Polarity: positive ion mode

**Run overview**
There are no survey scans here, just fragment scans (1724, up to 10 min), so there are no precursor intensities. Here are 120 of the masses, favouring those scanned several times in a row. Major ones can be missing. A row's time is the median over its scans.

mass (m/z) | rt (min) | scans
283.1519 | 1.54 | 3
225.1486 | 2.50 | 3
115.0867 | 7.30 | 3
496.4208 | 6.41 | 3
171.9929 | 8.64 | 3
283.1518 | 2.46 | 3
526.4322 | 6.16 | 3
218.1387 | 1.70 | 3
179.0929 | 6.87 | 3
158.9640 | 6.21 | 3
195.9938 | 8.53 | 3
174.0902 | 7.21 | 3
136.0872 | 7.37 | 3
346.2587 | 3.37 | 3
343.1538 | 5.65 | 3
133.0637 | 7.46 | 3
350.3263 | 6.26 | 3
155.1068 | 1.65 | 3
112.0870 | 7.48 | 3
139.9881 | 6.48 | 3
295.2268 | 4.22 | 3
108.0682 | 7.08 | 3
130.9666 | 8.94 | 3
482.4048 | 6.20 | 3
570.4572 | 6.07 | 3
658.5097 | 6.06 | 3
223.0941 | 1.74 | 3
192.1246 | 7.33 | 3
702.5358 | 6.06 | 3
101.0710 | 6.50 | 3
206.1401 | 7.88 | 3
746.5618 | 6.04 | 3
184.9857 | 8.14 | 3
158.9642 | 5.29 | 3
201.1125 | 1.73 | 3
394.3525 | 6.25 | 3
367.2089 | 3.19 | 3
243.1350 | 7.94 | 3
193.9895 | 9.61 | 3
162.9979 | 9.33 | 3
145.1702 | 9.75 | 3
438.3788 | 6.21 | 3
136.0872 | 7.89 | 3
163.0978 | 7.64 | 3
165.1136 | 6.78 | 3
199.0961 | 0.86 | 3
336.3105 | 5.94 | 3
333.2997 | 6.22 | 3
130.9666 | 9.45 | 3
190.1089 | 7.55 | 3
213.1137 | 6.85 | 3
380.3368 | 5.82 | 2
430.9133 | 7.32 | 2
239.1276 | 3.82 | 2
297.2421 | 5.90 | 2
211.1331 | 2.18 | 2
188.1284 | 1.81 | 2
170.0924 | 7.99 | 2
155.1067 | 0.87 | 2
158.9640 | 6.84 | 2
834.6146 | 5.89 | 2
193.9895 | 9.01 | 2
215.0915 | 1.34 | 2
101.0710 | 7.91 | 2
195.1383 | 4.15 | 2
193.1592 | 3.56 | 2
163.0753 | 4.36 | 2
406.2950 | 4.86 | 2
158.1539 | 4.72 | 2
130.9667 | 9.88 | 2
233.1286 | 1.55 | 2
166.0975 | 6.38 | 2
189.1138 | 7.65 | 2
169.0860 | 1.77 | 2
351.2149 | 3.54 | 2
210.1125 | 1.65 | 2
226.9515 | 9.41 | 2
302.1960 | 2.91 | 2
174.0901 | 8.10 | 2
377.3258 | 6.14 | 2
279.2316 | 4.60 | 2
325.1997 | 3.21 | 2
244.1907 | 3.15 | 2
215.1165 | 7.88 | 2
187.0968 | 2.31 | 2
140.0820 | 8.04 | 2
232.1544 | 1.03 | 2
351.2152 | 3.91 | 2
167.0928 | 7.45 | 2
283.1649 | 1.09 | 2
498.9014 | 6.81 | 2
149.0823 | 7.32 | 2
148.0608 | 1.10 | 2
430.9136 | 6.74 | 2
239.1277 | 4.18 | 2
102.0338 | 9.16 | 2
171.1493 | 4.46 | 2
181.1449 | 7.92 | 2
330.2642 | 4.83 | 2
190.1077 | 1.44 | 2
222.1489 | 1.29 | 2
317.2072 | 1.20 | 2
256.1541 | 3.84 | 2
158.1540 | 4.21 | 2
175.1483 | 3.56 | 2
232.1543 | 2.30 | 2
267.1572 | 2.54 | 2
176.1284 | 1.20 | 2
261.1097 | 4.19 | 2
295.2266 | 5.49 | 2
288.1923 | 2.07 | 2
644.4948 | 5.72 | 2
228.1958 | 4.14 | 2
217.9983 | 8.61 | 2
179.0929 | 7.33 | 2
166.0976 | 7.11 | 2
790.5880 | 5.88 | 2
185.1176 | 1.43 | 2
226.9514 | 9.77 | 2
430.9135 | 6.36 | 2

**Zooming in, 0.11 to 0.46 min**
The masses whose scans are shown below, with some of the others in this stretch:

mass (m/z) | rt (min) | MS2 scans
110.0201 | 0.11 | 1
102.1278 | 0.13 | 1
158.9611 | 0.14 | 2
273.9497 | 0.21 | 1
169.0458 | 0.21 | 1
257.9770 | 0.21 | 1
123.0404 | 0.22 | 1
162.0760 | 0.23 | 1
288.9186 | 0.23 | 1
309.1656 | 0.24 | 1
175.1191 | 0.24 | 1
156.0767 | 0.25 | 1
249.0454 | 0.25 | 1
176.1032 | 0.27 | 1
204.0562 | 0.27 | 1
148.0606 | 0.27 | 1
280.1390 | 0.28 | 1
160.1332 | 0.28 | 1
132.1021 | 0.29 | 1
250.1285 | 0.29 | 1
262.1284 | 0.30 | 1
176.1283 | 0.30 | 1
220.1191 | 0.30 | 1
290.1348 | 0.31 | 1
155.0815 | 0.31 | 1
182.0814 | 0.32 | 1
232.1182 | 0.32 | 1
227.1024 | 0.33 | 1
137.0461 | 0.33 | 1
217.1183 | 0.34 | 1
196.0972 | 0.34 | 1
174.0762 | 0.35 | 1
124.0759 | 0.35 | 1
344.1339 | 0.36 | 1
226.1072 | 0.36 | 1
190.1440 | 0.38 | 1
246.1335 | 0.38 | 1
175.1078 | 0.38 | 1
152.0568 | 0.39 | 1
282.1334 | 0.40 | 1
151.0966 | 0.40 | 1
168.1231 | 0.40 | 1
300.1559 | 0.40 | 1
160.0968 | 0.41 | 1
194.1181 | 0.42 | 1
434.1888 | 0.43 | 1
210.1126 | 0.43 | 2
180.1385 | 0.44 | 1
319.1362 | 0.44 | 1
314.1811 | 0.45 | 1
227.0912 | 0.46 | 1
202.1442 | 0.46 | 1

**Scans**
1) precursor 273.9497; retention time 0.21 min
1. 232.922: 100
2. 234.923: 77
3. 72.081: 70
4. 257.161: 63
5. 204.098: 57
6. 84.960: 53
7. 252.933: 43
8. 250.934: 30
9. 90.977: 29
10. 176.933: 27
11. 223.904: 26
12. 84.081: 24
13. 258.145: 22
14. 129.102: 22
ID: Reads as inorganic or metal-containing ion. (p = 0.80)

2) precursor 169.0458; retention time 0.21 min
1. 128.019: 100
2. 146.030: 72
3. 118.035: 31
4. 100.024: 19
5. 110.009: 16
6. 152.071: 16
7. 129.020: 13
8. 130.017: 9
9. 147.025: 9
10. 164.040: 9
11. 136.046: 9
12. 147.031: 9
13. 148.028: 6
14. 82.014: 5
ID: Likely magnesium adduct ion: MgC5H9N2O3+. (p = 0.93)

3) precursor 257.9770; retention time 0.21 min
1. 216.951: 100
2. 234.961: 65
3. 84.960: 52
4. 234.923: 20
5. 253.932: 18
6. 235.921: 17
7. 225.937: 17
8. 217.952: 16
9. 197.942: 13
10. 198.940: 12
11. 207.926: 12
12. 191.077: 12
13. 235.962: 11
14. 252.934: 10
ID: Reads as inorganic or metal-containing ion. (p = 0.80)

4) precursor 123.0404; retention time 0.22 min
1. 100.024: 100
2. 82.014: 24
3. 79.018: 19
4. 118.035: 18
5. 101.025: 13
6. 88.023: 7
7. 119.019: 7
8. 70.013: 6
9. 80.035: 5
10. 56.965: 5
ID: Likely magnesium adduct ion: MgC4H7N2O+. (p = 0.60)

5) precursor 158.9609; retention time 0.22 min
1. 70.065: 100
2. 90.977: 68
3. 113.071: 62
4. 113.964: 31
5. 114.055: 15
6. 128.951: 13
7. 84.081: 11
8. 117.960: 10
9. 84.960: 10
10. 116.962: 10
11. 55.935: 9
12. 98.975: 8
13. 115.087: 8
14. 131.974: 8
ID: Likely iron adduct ion: FeC3H5NO3+. This scan alone may not settle the call. (p = 0.93)

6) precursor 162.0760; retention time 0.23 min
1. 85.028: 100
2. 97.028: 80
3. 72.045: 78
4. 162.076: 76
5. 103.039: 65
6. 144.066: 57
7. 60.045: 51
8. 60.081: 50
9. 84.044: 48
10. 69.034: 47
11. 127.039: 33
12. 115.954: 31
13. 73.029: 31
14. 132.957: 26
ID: Ion formula C6H12NO4+; adduct and structure open. (p = 1.00).
Peak formulas, by exact mass: m/z 60.045 C2H6NO+ (C4H6O3 lost); m/z 60.081 C3H10N+ (C3H2O4 lost); m/z 69.034 C4H5O+ (C2H7NO3 lost); m/z 72.045 C3H6NO+ (C3H6O3 lost); m/z 73.029 C3H5O2+ (C3H7NO2 lost); m/z 84.044 C4H6NO+ (C2H6O3 lost); m/z 85.028 C4H5O2+ (C2H7NO2 lost); m/z 97.028 C5H5O2+; m/z 103.039 C4H7O3+ (C2H5NO lost); m/z 127.039 C6H7O3+ (H2O + NH3 lost); m/z 144.066 C6H10NO3+ (H2O lost); m/z 162.076 C6H12NO4+ precursor

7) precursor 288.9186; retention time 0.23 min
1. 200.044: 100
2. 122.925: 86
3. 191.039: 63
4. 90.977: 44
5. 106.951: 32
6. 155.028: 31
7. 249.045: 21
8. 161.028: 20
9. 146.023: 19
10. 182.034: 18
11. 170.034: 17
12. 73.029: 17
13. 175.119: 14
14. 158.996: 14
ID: Reads as inorganic or metal-containing ion. This scan alone may not settle the call. (p = 0.75)

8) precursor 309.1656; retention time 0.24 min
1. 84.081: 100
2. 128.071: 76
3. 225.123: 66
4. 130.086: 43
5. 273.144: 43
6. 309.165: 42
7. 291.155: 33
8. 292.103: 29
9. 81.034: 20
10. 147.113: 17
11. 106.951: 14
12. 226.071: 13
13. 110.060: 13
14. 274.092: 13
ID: Level 3: C12H24N2O7 | [M+H]+ | fructosyl-lysine or isomer | NC(CCCCNCC(=O)C(O)C(O)C(O)CO)C(=O)O.
Peak formulas, by exact mass: m/z 81.034 C5H5O+; m/z 84.081 C5H10N+; m/z 110.060 C6H8NO+; m/z 128.071 C6H10NO2+ (C6H15NO5 lost); m/z 130.086 C6H12NO2+ (C6H13NO5 lost); m/z 147.113 C6H15N2O2+ (C6H10O5 lost); m/z 225.123 C11H17N2O3+; m/z 273.144 C12H21N2O5+ (2 H2O lost); m/z 291.155 C12H23N2O6+ (H2O lost); m/z 309.165 C12H25N2O7+ precursor

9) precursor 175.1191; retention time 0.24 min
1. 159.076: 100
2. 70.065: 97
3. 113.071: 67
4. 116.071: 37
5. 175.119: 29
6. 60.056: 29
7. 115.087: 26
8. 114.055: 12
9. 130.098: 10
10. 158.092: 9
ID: [M+H]+ of C6H14N4O2, probably Arginine, NC(N)=NCCCC(N)C(=O)O. (p = 0.88). Likely class: Carboxylic acids and derivatives.
Ranked candidates for C6H14N4O2 [M+H]+: Arginine, NC(N)=NCCCC(N)C(=O)O: 0.88; not listed: 0.12
Peak formulas, by exact mass: m/z 70.065 C4H8N+ (C2H7N3O2 lost); m/z 113.071 C5H9N2O+ (CH6N2O lost); m/z 114.055 C5H8NO2+ (CH7N3 lost); m/z 115.087 C5H11N2O+ (CH4N2O lost); m/z 116.071 C5H10NO2+ (piece *CCCC(N)C(=O)O); m/z 130.098 C5H12N3O+ (CH3NO lost); m/z 158.092 C6H12N3O2+ (NH3 lost); m/z 175.119 C6H15N4O2+ precursor

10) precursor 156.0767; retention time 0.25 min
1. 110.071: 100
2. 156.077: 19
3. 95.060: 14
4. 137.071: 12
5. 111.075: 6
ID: [M+H]+ of C6H9N3O2, probably histidine, NC(Cc1c[nH]cn1)C(=O)O. (p = 0.81). Likely class: Carboxylic acids and derivatives.
Ranked candidates for C6H9N3O2 [M+H]+: histidine, NC(Cc1c[nH]cn1)C(=O)O: 0.81; not listed: 0.19
Peak formulas, by exact mass: m/z 95.060 C5H7N2+ (CH3NO2 lost); m/z 110.071 C5H8N3+ histidine immonium; m/z 156.077 C6H10N3O2+ precursor

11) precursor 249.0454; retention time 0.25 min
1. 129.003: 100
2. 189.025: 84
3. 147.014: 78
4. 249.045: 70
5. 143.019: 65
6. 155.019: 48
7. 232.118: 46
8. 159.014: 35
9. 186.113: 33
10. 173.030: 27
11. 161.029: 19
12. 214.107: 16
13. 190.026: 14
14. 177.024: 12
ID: Losses from the precursor: C2H4O2 to 189.025. Formula: undetermined. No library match.

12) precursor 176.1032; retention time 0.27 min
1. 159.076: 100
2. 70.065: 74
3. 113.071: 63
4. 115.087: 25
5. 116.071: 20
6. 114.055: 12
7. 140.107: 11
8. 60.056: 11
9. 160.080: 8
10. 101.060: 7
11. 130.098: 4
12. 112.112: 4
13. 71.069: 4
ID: C6H13N3O3, seen as [M+H]+. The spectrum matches Citrulline, NC(=O)NCCCC(N)C(=O)O (MSI level 2). Class: Carboxylic acids and derivatives.
Peak formulas, by exact mass: m/z 70.065 C4H8N+ (C2H6N2O3 lost); m/z 113.071 C5H9N2O+ (CH5NO2 lost); m/z 114.055 C5H8NO2+ (CH6N2O lost); m/z 115.087 C5H11N2O+ (CH3NO2 lost); m/z 116.071 C5H10NO2+ (piece *CCCC(N)C(=O)O); m/z 130.098 C5H12N3O+ (CH2O2 lost); m/z 159.076 C6H11N2O3+ (NH3 lost)

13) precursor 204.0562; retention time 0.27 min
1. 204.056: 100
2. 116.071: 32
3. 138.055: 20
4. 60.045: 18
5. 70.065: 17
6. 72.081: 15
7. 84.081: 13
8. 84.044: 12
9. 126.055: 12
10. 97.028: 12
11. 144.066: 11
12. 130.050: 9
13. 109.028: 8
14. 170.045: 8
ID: By mass alone: 144.066 C6H10NO3+, 130.050 C5H8NO3+, 126.055 C6H8NO2+. Formula: undetermined. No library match.

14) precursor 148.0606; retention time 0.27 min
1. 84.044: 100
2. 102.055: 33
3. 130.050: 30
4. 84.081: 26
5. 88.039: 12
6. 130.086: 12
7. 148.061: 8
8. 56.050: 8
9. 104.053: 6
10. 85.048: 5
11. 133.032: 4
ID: C5H9NO4, [M+H]+: glutamic acid or an isomer (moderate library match). NC(CCC(=O)O)C(=O)O.
Peak formulas, by exact mass: m/z 56.050 C3H6N+ (C2H4O4 lost); m/z 84.044 C4H6NO+ (CH2O2 + H2O lost); m/z 102.055 C4H8NO2+ (CH2O2 lost); m/z 130.050 C5H8NO3+ (H2O lost); m/z 148.061 C5H10NO4+ precursor

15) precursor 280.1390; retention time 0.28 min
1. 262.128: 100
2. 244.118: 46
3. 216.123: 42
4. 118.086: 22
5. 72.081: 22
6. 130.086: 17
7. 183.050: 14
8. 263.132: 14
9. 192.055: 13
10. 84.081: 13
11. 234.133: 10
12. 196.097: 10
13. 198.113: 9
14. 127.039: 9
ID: C11H22NO7+; most likely C11H21NO7 as [M+H]+. No structure assigned. (p = 0.98). Likely class: Carboxylic acids and derivatives.
Ranked candidates for C11H21NO7 [M+H]+: N-(1-Deoxy-1-fructosyl)valine, CC(C)C(NCC1(O)OC(CO)C(O)C1O)C(=O)O: 0.15; CC(C)C(NCC(=O)C(O)C(O)C(O)CO)C(=O)O: 0.08; N-(1-deoxy-fructopyranos-1-yl)-valine betaine, CC(C)C(NCC1(O)OCC(O)C(O)C1O)C(=O)O: 0.07; not listed: 0.70
Peak formulas, by exact mass: m/z 72.081 C4H10N+; m/z 84.081 C5H10N+ (C6H12O7 lost); m/z 118.086 C5H12NO2+ (C6H10O5 lost); m/z 127.039 C6H7O3+; m/z 130.086 C6H12NO2+ (C5H10O5 lost); m/z 183.050 C5H11O7+ (C6H11N lost); m/z 196.097 C10H14NO3+; m/z 198.113 C10H16NO3+; m/z 216.123 C10H18NO4+ (CH2O2 + H2O lost); m/z 234.133 C10H20NO5+ (CH2O2 lost); m/z 244.118 C11H18NO5+ (2 H2O lost); m/z 262.128 C11H20NO6+ (H2O lost)

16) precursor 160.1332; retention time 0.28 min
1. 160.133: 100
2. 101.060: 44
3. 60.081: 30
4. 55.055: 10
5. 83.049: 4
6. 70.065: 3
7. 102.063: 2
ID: Ion formula C8H18NO2+; adduct and structure open. (p = 1.00).
Peak formulas, by exact mass: m/z 55.055 C4H7+ (C4H11NO2 lost); m/z 60.081 C3H10N+ (C5H8O2 lost); m/z 70.065 C4H8N+ (C4H10O2 lost); m/z 83.049 C5H7O+; m/z 101.060 C5H9O2+ (C3H9N lost); m/z 160.133 C8H18NO2+ precursor

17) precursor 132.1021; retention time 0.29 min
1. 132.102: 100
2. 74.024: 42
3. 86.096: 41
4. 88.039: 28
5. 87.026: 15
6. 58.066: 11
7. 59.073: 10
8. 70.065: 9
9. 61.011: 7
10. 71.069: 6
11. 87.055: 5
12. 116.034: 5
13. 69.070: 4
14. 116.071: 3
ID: C6H14NO2+; most likely C6H13NO2 as [M+H]+. No structure assigned. (p = 0.77).
Peak formulas, by exact mass: m/z 58.066 C3H8N+ (C3H6O2 lost); m/z 69.070 C5H9+ (CH5NO2 lost); m/z 70.065 C4H8N+ (C2H6O2 lost); m/z 74.024 C2H4NO2+ (C4H10 lost); m/z 86.096 C5H12N+ (CH2O2 lost); m/z 88.039 C3H6NO2+ (C3H8 lost); m/z 116.071 C5H10NO2+ (CH4 lost); m/z 132.102 C6H14NO2+ precursor

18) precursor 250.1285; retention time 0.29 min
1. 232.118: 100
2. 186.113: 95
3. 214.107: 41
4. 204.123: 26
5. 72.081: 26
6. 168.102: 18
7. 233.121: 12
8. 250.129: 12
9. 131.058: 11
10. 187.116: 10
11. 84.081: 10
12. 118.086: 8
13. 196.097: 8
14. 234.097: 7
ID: C10H20NO6+; most likely C10H19NO6 as [M+H]+. No structure assigned. (p = 0.99).
Ranked candidates for C10H19NO6 [M+H]+: CC(C)C(NCC1(O)OCC(O)C1O)C(=O)O (in silico): 0.14; CC(C)C(NCC(=O)C(O)C(O)CO)C(=O)O: 0.13; O=C(O)CCCCNCC1(O)OCC(O)C1O: 0.04; not listed: 0.69
Peak formulas, by exact mass: m/z 72.081 C4H10N+ (C6H10O6 lost); m/z 84.081 C5H10N+ (C5H10O6 lost); m/z 118.086 C5H12NO2+ (C5H8O4 lost); m/z 168.102 C9H14NO2+; m/z 186.113 C9H16NO3+ (CH2O2 + H2O lost); m/z 196.097 C10H14NO3+ (3 H2O lost); m/z 204.123 C9H18NO4+ (CH2O2 lost); m/z 214.107 C10H16NO4+ (2 H2O lost); m/z 232.118 C10H18NO5+ (H2O lost); m/z 234.097 C9H16NO6+ (CH4 lost); m/z 250.129 C10H20NO6+ precursor

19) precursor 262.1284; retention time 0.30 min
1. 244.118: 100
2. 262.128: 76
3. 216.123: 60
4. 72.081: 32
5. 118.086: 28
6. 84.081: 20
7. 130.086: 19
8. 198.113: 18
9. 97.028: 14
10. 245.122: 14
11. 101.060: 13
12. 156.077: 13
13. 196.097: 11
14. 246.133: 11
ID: Appears at about the same time as scan 15, and together they fit one molecule, C11H21NO7, as [M+H]+ there and [M+H-H2O]+ here. That would make the ion C11H20NO6+.
Peak formulas, by exact mass: m/z 72.081 C4H10N+ (C7H10O6 lost); m/z 84.081 C5H10N+ (C6H10O6 lost); m/z 97.028 C5H5O2+ (C6H15NO4 lost); m/z 101.060 C5H9O2+ (C6H11NO4 lost); m/z 118.086 C5H12NO2+ (C6H8O4 lost); m/z 130.086 C6H12NO2+ (C5H8O4 lost); m/z 196.097 C10H14NO3+; m/z 198.113 C10H16NO3+ (CH2O2 + H2O lost); m/z 216.123 C10H18NO4+ (CH2O2 lost); m/z 244.118 C11H18NO5+ (H2O lost); m/z 262.128 C11H20NO6+ precursor

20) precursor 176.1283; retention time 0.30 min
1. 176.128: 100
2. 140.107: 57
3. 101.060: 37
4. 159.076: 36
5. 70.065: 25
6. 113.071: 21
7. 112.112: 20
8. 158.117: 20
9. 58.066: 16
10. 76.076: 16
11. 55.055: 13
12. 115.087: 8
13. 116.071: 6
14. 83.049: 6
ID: C8H18NO3+; most likely C8H17NO3 as [M+H]+. No structure assigned. (p = 0.97).
Ranked candidates for C8H17NO3 [M+H]+: 5-(2-hydroxypropylamino)pentanoic acid, CC(O)CNCCCCC(=O)O: 0.33; 5-(1-hydroxypropan-2-ylamino)pentanoic acid, CC(CO)NCCCCC(=O)O: 0.06; not listed: 0.61
Peak formulas, by exact mass: m/z 55.055 C4H7+ (C4H11NO3 lost); m/z 58.066 C3H8N+ (C5H10O3 lost); m/z 70.065 C4H8N+ (C4H10O3 lost); m/z 76.076 C3H10NO+ (C5H8O2 lost); m/z 83.049 C5H7O+; m/z 101.060 C5H9O2+ (C3H9NO lost); m/z 112.112 C7H14N+ (CH2O2 + H2O lost); m/z 116.071 C5H10NO2+ (C3H8O lost); m/z 140.107 C8H14NO+ (2 H2O lost); m/z 158.117 C8H16NO2+ (H2O lost); m/z 176.128 C8H18NO3+ precursor

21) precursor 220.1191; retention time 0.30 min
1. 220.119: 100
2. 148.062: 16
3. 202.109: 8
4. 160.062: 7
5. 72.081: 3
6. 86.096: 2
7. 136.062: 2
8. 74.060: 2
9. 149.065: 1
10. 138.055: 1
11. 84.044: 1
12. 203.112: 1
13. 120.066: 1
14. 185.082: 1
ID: Tentatively Zeatin, CC(=CCNc1nc[nH]c2ncnc1-2)CO (C10H13N5O, [M+H]+). (p = 0.64).
Ranked candidates for C10H13N5O [M+H]+: Zeatin, CC(=CCNc1nc[nH]c2ncnc1-2)CO: 0.64; 1-(7H-purin-6-yl)piperidin-4-ol, OC1CCN(c2ncnc3nc[nH]c23)CC1: 0.03; not listed: 0.33
Peak formulas, by exact mass: m/z 72.081 C4H10N+ (C6H4N4O lost); m/z 74.060 C3H8NO+ (C7H6N4 lost); m/z 84.044 C4H6NO+ (C6H8N4 lost); m/z 136.062 C5H6N5+ (C5H8O lost); m/z 148.062 C6H6N5+ (C4H8O lost); m/z 160.062 C7H6N5+ (C3H8O lost); m/z 185.082 C10H9N4+ (H2O + NH3 lost); m/z 202.109 C10H12N5+ (H2O lost); m/z 220.119 C10H14N5O+ precursor

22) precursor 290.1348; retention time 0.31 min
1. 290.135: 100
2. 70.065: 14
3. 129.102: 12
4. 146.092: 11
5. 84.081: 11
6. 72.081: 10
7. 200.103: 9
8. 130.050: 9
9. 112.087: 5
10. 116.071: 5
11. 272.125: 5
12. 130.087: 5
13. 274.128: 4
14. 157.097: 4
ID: C11H20N3O6+; most likely C11H19N3O6 as [M+H]+. No structure assigned. (p = 0.73).
Peak formulas, by exact mass: m/z 70.065 C4H8N+; m/z 72.081 C4H10N+; m/z 84.081 C5H10N+; m/z 112.087 C5H10N3+ (C6H10O6 lost); m/z 116.071 C5H10NO2+ (C6H10N2O4 lost); m/z 129.102 C6H13N2O+ (C5H7NO5 lost); m/z 130.050 C5H8NO3+ (C6H12N2O3 lost); m/z 130.087 C6H12NO2+ (C5H8N2O4 lost); m/z 146.092 C5H12N3O2+ (C6H8O4 lost); m/z 157.097 C7H13N2O2+ (C4H7NO4 lost); m/z 200.103 C8H14N3O3+ (C3H6O3 lost); m/z 272.125 C11H18N3O5+ (H2O lost); m/z 290.135 C11H20N3O6+ precursor

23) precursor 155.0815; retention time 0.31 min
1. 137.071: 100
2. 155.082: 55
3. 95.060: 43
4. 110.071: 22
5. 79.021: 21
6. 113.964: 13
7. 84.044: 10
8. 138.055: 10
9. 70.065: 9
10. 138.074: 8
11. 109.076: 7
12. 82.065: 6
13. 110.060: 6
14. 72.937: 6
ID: C7H11N2O2+; most likely C7H10N2O2 as [M+H]+. No structure assigned. (p = 0.94).
Ranked candidates for C7H10N2O2 [M+H]+: 3-(1-methylimidazol-4-yl)propanoic acid, Cn1cnc(CCC(=O)O)c1: 0.13; not listed: 0.87
Peak formulas, by exact mass: m/z 70.065 C4H8N+ (C3H3NO2 lost); m/z 82.065 C5H8N+ (C2H3NO2 lost); m/z 84.044 C4H6NO+ (C3H5NO lost); m/z 95.060 C5H7N2+ (C2H4O2 lost); m/z 109.076 C6H9N2+ (CH2O2 lost); m/z 110.060 C6H8NO+ (CH3NO lost); m/z 137.071 C7H9N2O+ (H2O lost); m/z 138.055 C7H8NO2+ (NH3 lost); m/z 155.082 C7H11N2O2+ precursor

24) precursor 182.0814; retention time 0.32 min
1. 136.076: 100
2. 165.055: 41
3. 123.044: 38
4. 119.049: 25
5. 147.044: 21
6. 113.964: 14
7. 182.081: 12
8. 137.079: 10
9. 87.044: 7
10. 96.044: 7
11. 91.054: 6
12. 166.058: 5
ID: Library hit: Tyrosine; C9H11NO3; [M+H]+; NC(Cc1ccc(O)cc1)C(=O)O.
Peak formulas, by exact mass: m/z 91.054 C7H7+ (C2H5NO3 lost); m/z 119.049 C8H7O+ (CH5NO2 lost); m/z 123.044 C7H7O2+ (C2H5NO lost); m/z 136.076 C8H10NO+ (CH2O2 lost); m/z 147.044 C9H7O2+ (H2O + NH3 lost); m/z 165.055 C9H9O3+ (NH3 lost); m/z 182.081 C9H12NO3+ precursor

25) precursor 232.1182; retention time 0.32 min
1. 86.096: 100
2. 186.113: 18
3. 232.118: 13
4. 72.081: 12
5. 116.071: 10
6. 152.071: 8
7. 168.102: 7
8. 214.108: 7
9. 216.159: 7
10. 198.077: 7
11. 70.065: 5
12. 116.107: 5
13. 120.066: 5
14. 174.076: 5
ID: Elutes with scan 18, and the two masses fit one molecule, C10H19NO6, as [M+H]+ there and [M+H-H2O]+ here. That would make the ion C10H18NO5+.
Peak formulas, by exact mass: m/z 70.065 C4H8N+ (C6H10O5 lost); m/z 72.081 C4H10N+ (C6H8O5 lost); m/z 86.096 C5H12N+ (C5H6O5 lost); m/z 116.071 C5H10NO2+ (C5H8O3 lost); m/z 116.107 C6H14NO+ (C4H4O4 lost); m/z 120.066 C4H10NO3+ (C6H8O2 lost); m/z 152.071 C8H10NO2+; m/z 168.102 C9H14NO2+ (CH2O2 + H2O lost); m/z 174.076 C7H12NO4+ (C3H6O lost); m/z 186.113 C9H16NO3+ (CH2O2 lost); m/z 198.077 C9H12NO4+; m/z 214.108 C10H16NO4+ (H2O lost); m/z 232.118 C10H18NO5+ precursor

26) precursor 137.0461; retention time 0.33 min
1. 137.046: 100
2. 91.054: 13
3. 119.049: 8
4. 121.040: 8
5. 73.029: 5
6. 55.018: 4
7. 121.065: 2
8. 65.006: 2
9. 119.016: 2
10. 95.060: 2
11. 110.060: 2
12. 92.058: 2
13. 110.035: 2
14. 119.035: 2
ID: C5H5N4O+; most likely C5H4N4O as [M+H]+. No structure assigned.

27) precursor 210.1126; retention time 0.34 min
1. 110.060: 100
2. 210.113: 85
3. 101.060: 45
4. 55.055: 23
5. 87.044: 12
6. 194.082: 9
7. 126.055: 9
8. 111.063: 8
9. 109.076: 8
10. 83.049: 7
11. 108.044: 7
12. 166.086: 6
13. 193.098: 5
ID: C11H16NO3+; most likely C11H15NO3 as [M+H]+. No structure assigned. (p = 0.80).
Peak formulas, by exact mass: m/z 55.055 C4H7+ (C7H9NO3 lost); m/z 83.049 C5H7O+ (C6H9NO2 lost); m/z 87.044 C4H7O2+ (C7H9NO lost); m/z 101.060 C5H9O2+ (C6H7NO lost); m/z 108.044 C6H6NO+ (C5H10O2 lost); m/z 110.060 C6H8NO+ (C5H8O2 lost); m/z 126.055 C6H8NO2+ (C5H8O lost); m/z 166.086 C9H12NO2+ (C2H4O lost); m/z 194.082 C10H12NO3+ (CH4 lost); m/z 210.113 C11H16NO3+ precursor

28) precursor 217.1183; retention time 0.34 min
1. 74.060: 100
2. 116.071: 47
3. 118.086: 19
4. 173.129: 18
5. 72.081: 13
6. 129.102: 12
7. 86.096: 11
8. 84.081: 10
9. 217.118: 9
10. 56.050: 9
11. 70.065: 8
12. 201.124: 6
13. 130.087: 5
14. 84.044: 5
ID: Tentative: H-thr-pro-oh (C9H16N2O4, [M+H]+), CC(O)C(N)C(=O)N1CCCC1C(=O)O, or a close isomer.
Peak formulas, by exact mass: m/z 56.050 C3H6N+ (C6H11NO4 lost); m/z 70.065 C4H8N+ (C5H9NO4 lost); m/z 72.081 C4H10N+ (C5H7NO4 lost); m/z 74.060 C3H8NO+ (C6H9NO3 lost); m/z 84.044 C4H6NO+ (C5H11NO3 lost); m/z 84.081 C5H10N+ (C4H7NO4 lost); m/z 86.096 C5H12N+ (C4H5NO4 lost); m/z 116.071 C5H10NO2+ (C4H7NO2 lost); m/z 129.102 C6H13N2O+ (C3H4O3 lost); m/z 130.087 C6H12NO2+ (C3H5NO2 lost); m/z 217.118 C9H17N2O4+ precursor

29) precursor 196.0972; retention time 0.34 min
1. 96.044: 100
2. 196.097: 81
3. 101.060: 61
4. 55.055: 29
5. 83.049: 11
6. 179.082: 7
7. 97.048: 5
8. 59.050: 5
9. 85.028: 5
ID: Ion formula C10H14NO3+; adduct and structure open. (p = 0.99).
Ranked candidates for C10H13NO3 [M+H]+: 5-(4-oxo-1-pyridinyl)pentanoic acid, O=C(O)CCCCn1ccc(=O)cc1: 0.14; O=C([O-])CCCC[n+]1cccc(O)c1 (in silico): 0.03; not listed: 0.83
Peak formulas, by exact mass: m/z 55.055 C4H7+ (C6H7NO3 lost); m/z 59.050 C3H7O+ (C7H7NO2 lost); m/z 83.049 C5H7O+ (C5H7NO2 lost); m/z 85.028 C4H5O2+ (C6H9NO lost); m/z 96.044 C5H6NO+ (C5H8O2 lost); m/z 101.060 C5H9O2+ (C5H5NO lost); m/z 196.097 C10H14NO3+ precursor

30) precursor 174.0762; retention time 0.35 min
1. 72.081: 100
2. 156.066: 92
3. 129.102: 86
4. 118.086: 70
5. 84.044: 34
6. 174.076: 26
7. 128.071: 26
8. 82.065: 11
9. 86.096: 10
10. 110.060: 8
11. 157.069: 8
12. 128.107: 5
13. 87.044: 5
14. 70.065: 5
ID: C7H12NO4+; most likely C7H11NO4 as [M+H]+. No structure assigned. (p = 0.82).
Peak formulas, by exact mass: m/z 70.065 C4H8N+ (C3H4O4 lost); m/z 72.081 C4H10N+ (C3H2O4 lost); m/z 82.065 C5H8N+ (C2H4O4 lost); m/z 84.044 C4H6NO+ (C3H6O3 lost); m/z 86.096 C5H12N+ (C2O4 lost); m/z 87.044 C4H7O2+ (C3H5NO2 lost); m/z 110.060 C6H8NO+ (CH2O2 + H2O lost); m/z 118.086 C5H12NO2+ (C2O2 lost); m/z 128.071 C6H10NO2+ (CH2O2 lost); m/z 156.066 C7H10NO3+ (H2O lost); m/z 174.076 C7H12NO4+ precursor

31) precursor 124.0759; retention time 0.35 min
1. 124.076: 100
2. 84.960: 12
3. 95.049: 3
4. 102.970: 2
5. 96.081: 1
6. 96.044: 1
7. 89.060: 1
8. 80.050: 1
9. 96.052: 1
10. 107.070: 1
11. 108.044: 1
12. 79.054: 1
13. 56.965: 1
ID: Ion formula C7H10NO+; adduct and structure open. This scan alone may not settle the call.

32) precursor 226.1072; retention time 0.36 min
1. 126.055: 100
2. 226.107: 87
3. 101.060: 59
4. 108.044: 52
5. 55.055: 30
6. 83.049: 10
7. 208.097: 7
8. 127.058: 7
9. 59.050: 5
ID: C11H16NO4+; most likely C11H15NO4 as [M+H]+. No structure assigned. (p = 0.86).
Peak formulas, by exact mass: m/z 55.055 C4H7+ (C7H9NO4 lost); m/z 59.050 C3H7O+ (C8H9NO3 lost); m/z 83.049 C5H7O+ (C6H9NO3 lost); m/z 101.060 C5H9O2+ (C6H7NO2 lost); m/z 108.044 C6H6NO+ (C5H10O3 lost); m/z 126.055 C6H8NO2+ (C5H8O2 lost); m/z 208.097 C11H14NO3+ (H2O lost); m/z 226.107 C11H16NO4+ precursor

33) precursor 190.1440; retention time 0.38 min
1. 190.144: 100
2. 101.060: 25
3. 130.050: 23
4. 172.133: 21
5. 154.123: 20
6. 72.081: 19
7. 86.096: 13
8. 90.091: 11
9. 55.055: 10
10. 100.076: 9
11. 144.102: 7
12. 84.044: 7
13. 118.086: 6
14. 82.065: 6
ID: C9H20NO3+; most likely C9H19NO3 as [M+H]+. No structure assigned. (p = 0.97).
Ranked candidates for C9H19NO3 [M+H]+: CC(O)C(C)NCCCCC(=O)O (in silico): 0.08; 5-(4-hydroxybutylamino)pentanoic acid, O=C(O)CCCCNCCCCO: 0.07; not listed: 0.85
Peak formulas, by exact mass: m/z 55.055 C4H7+ (C5H13NO3 lost); m/z 72.081 C4H10N+ (C5H10O3 lost); m/z 82.065 C5H8N+; m/z 84.044 C4H6NO+; m/z 86.096 C5H12N+ (C4H8O3 lost); m/z 90.091 C4H12NO+ (C5H8O2 lost); m/z 100.076 C5H10NO+ (C4H10O2 lost); m/z 101.060 C5H9O2+ (C4H11NO lost); m/z 118.086 C5H12NO2+ (C4H8O lost); m/z 144.102 C7H14NO2+ (C2H6O lost); m/z 154.123 C9H16NO+ (2 H2O lost); m/z 172.133 C9H18NO2+ (H2O lost); m/z 190.144 C9H20NO3+ precursor

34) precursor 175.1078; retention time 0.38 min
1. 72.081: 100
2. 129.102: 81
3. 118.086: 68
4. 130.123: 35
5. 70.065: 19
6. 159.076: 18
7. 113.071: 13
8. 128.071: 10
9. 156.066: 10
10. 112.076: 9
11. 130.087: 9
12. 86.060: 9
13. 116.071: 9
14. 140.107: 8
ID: Formula C7H14N2O3, ion [M+H]+. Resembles Gly-Val (CC(C)C(NC(=O)CN)C(=O)O) but not peak for peak; possibly an isomer.
Peak formulas, by exact mass: m/z 70.065 C4H8N+ (C3H7NO3 lost); m/z 72.081 C4H10N+ (C3H5NO3 lost); m/z 113.071 C5H9N2O+ (C2H6O2 lost); m/z 116.071 C5H10NO2+ (C2H5NO lost); m/z 118.086 C5H12NO2+ (C2H3NO lost); m/z 128.071 C6H10NO2+ (CH5NO lost); m/z 129.102 C6H13N2O+ (CH2O2 lost); m/z 130.087 C6H12NO2+ (CH3NO lost); m/z 159.076 C6H11N2O3+ (CH4 lost)

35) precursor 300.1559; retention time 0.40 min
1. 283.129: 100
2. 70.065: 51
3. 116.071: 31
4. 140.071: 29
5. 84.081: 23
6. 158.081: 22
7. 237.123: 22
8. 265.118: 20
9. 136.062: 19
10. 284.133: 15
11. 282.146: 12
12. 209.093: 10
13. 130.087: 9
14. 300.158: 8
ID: C13H22N3O5+; most likely C13H21N3O5 as [M+H]+. No structure assigned. (p = 0.80).
Peak formulas, by exact mass: m/z 70.065 C4H8N+; m/z 84.081 C5H10N+; m/z 116.071 C5H10NO2+ (C8H12N2O3 lost); m/z 130.087 C6H12NO2+ (C7H10N2O3 lost); m/z 140.071 C7H10NO2+ (C6H12N2O3 lost); m/z 158.081 C7H12NO3+ (C6H10N2O2 lost); m/z 209.093 C10H13N2O3+ (C3H9NO2 lost); m/z 237.123 C12H17N2O3+ (CH5NO2 lost); m/z 265.118 C13H17N2O4+ (H2O + NH3 lost); m/z 282.146 C13H20N3O4+ (H2O lost); m/z 283.129 C13H19N2O5+ (NH3 lost); m/z 300.158 C13H22N3O5+ precursor

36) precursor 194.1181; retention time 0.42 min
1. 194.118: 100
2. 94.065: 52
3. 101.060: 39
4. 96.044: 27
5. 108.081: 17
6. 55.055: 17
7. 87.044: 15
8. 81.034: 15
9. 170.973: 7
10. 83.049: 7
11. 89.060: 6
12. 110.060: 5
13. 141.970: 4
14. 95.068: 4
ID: Ion formula C11H16NO2+; adduct and structure open. (p = 0.93).
Ranked candidates for C11H16NO2 [M]+: 5-(4-methylpyridin-1-ium-1-yl)pentanoic acid, Cc1cc[n+](CCCCC(=O)O)cc1: 0.08; 5-(2-methylpyridin-1-ium-1-yl)pentanoic acid, Cc1cccc[n+]1CCCCC(=O)O: 0.07; not listed: 0.85
Peak formulas, by exact mass: m/z 55.055 C4H7+ (C7H9NO2 lost); m/z 81.034 C5H5O+ (C6H11NO lost); m/z 83.049 C5H7O+ (C6H9NO lost); m/z 87.044 C4H7O2+ (C7H9N lost); m/z 94.065 C6H8N+ (C5H8O2 lost); m/z 96.044 C5H6NO+ (C6H10O lost); m/z 101.060 C5H9O2+ (C6H7N lost); m/z 108.081 C7H10N+ (C4H6O2 lost); m/z 110.060 C6H8NO+ (C5H8O lost); m/z 194.118 C11H16NO2+ precursor

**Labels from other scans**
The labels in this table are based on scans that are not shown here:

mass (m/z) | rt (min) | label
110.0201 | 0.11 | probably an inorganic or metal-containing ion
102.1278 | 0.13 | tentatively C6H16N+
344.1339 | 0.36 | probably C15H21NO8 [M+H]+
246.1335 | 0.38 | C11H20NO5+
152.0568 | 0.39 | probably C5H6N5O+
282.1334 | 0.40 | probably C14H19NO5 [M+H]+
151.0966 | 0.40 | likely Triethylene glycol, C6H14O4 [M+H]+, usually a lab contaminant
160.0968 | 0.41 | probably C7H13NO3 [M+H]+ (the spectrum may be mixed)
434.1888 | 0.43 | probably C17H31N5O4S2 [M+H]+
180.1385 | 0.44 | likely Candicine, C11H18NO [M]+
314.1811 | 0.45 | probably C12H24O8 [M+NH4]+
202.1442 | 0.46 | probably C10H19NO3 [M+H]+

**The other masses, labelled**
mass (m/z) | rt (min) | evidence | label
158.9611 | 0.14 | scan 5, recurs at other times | probably an iron adduct ion (perhaps background, or a peak's tail)
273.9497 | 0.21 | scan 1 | probably an inorganic or metal-containing ion
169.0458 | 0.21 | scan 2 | probably a magnesium adduct ion
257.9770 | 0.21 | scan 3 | probably an inorganic or metal-containing ion
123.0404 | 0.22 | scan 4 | probably a magnesium adduct ion
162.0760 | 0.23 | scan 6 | C6H12NO4+
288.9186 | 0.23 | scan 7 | probably an inorganic or metal-containing ion
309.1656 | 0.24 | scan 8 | tentatively fructosyl-lysine or an isomer, C12H24N2O7 [M+H]+
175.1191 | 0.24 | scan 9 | likely Arginine, C6H14N4O2 [M+H]+
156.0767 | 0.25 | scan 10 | likely histidine, C6H9N3O2 [M+H]+
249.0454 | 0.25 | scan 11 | unassigned
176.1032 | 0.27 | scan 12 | putatively Citrulline, C6H13N3O3 [M+H]+
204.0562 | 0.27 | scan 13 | unassigned
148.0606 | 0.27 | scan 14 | tentatively glutamic acid or an isomer, C5H9NO4 [M+H]+
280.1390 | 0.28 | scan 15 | probably C11H21NO7 [M+H]+
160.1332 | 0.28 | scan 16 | C8H18NO2+
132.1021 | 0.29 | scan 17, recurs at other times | probably C6H13NO2 [M+H]+ (perhaps background, or a peak's tail)
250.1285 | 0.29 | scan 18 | probably C10H19NO6 [M+H]+
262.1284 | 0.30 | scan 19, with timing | probably [M+H-H2O]+ of the molecule that gives 280.1390 (C11H21NO7)
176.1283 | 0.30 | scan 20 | probably C8H17NO3 [M+H]+
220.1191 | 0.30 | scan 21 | tentatively Zeatin, C10H13N5O [M+H]+
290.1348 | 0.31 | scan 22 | probably C11H19N3O6 [M+H]+
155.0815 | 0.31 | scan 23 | probably C7H10N2O2 [M+H]+
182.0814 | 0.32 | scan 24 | putatively Tyrosine, C9H11NO3 [M+H]+
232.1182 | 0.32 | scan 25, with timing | probably [M+H-H2O]+ of the molecule that gives 250.1285 (C10H19NO6)
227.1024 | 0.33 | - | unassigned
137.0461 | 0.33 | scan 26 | probably C5H4N4O [M+H]+
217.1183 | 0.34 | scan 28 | tentatively H-thr-pro-oh or an isomer, C9H16N2O4 [M+H]+
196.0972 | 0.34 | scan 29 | C10H14NO3+
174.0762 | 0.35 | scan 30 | probably C7H11NO4 [M+H]+
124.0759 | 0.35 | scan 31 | probably C7H10NO+
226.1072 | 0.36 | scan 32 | probably C11H15NO4 [M+H]+
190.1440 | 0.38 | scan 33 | probably C9H19NO3 [M+H]+
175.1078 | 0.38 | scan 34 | tentatively Gly-Val or an isomer, C7H14N2O3 [M+H]+
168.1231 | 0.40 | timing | probably [M+NH4]+ of the molecule that gives 151.0966 (likely Triethylene glycol), usually a lab contaminant
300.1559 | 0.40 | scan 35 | probably C13H21N3O5 [M+H]+
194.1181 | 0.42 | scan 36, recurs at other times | C11H16NO2+ (perhaps background, or a peak's tail)
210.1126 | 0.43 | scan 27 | probably C11H15NO3 [M+H]+
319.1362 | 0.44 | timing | probably [M+Na]+ of the molecule that gives 314.1811 (C12H24O8)
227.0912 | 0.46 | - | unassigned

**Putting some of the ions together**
- At 0.28 min, 2 masses probably come from one molecule, C11H21NO7: 280.1390 [M+H]+ and 262.1284 [M+H-H2O]+.
- At 0.29 min, 2 masses probably come from one molecule, C10H19NO6: 250.1285 [M+H]+ and 232.1182 [M+H-H2O]+.
- At 0.40 min, 2 masses probably come from one molecule, likely Triethylene glycol (C6H14O4), usually a lab contaminant: 151.0966 [M+H]+ and 168.1231 [M+NH4]+.
- At 0.45 min, 2 masses probably come from one molecule, C12H24O8: 314.1811 [M+NH4]+ and 319.1362 [M+Na]+.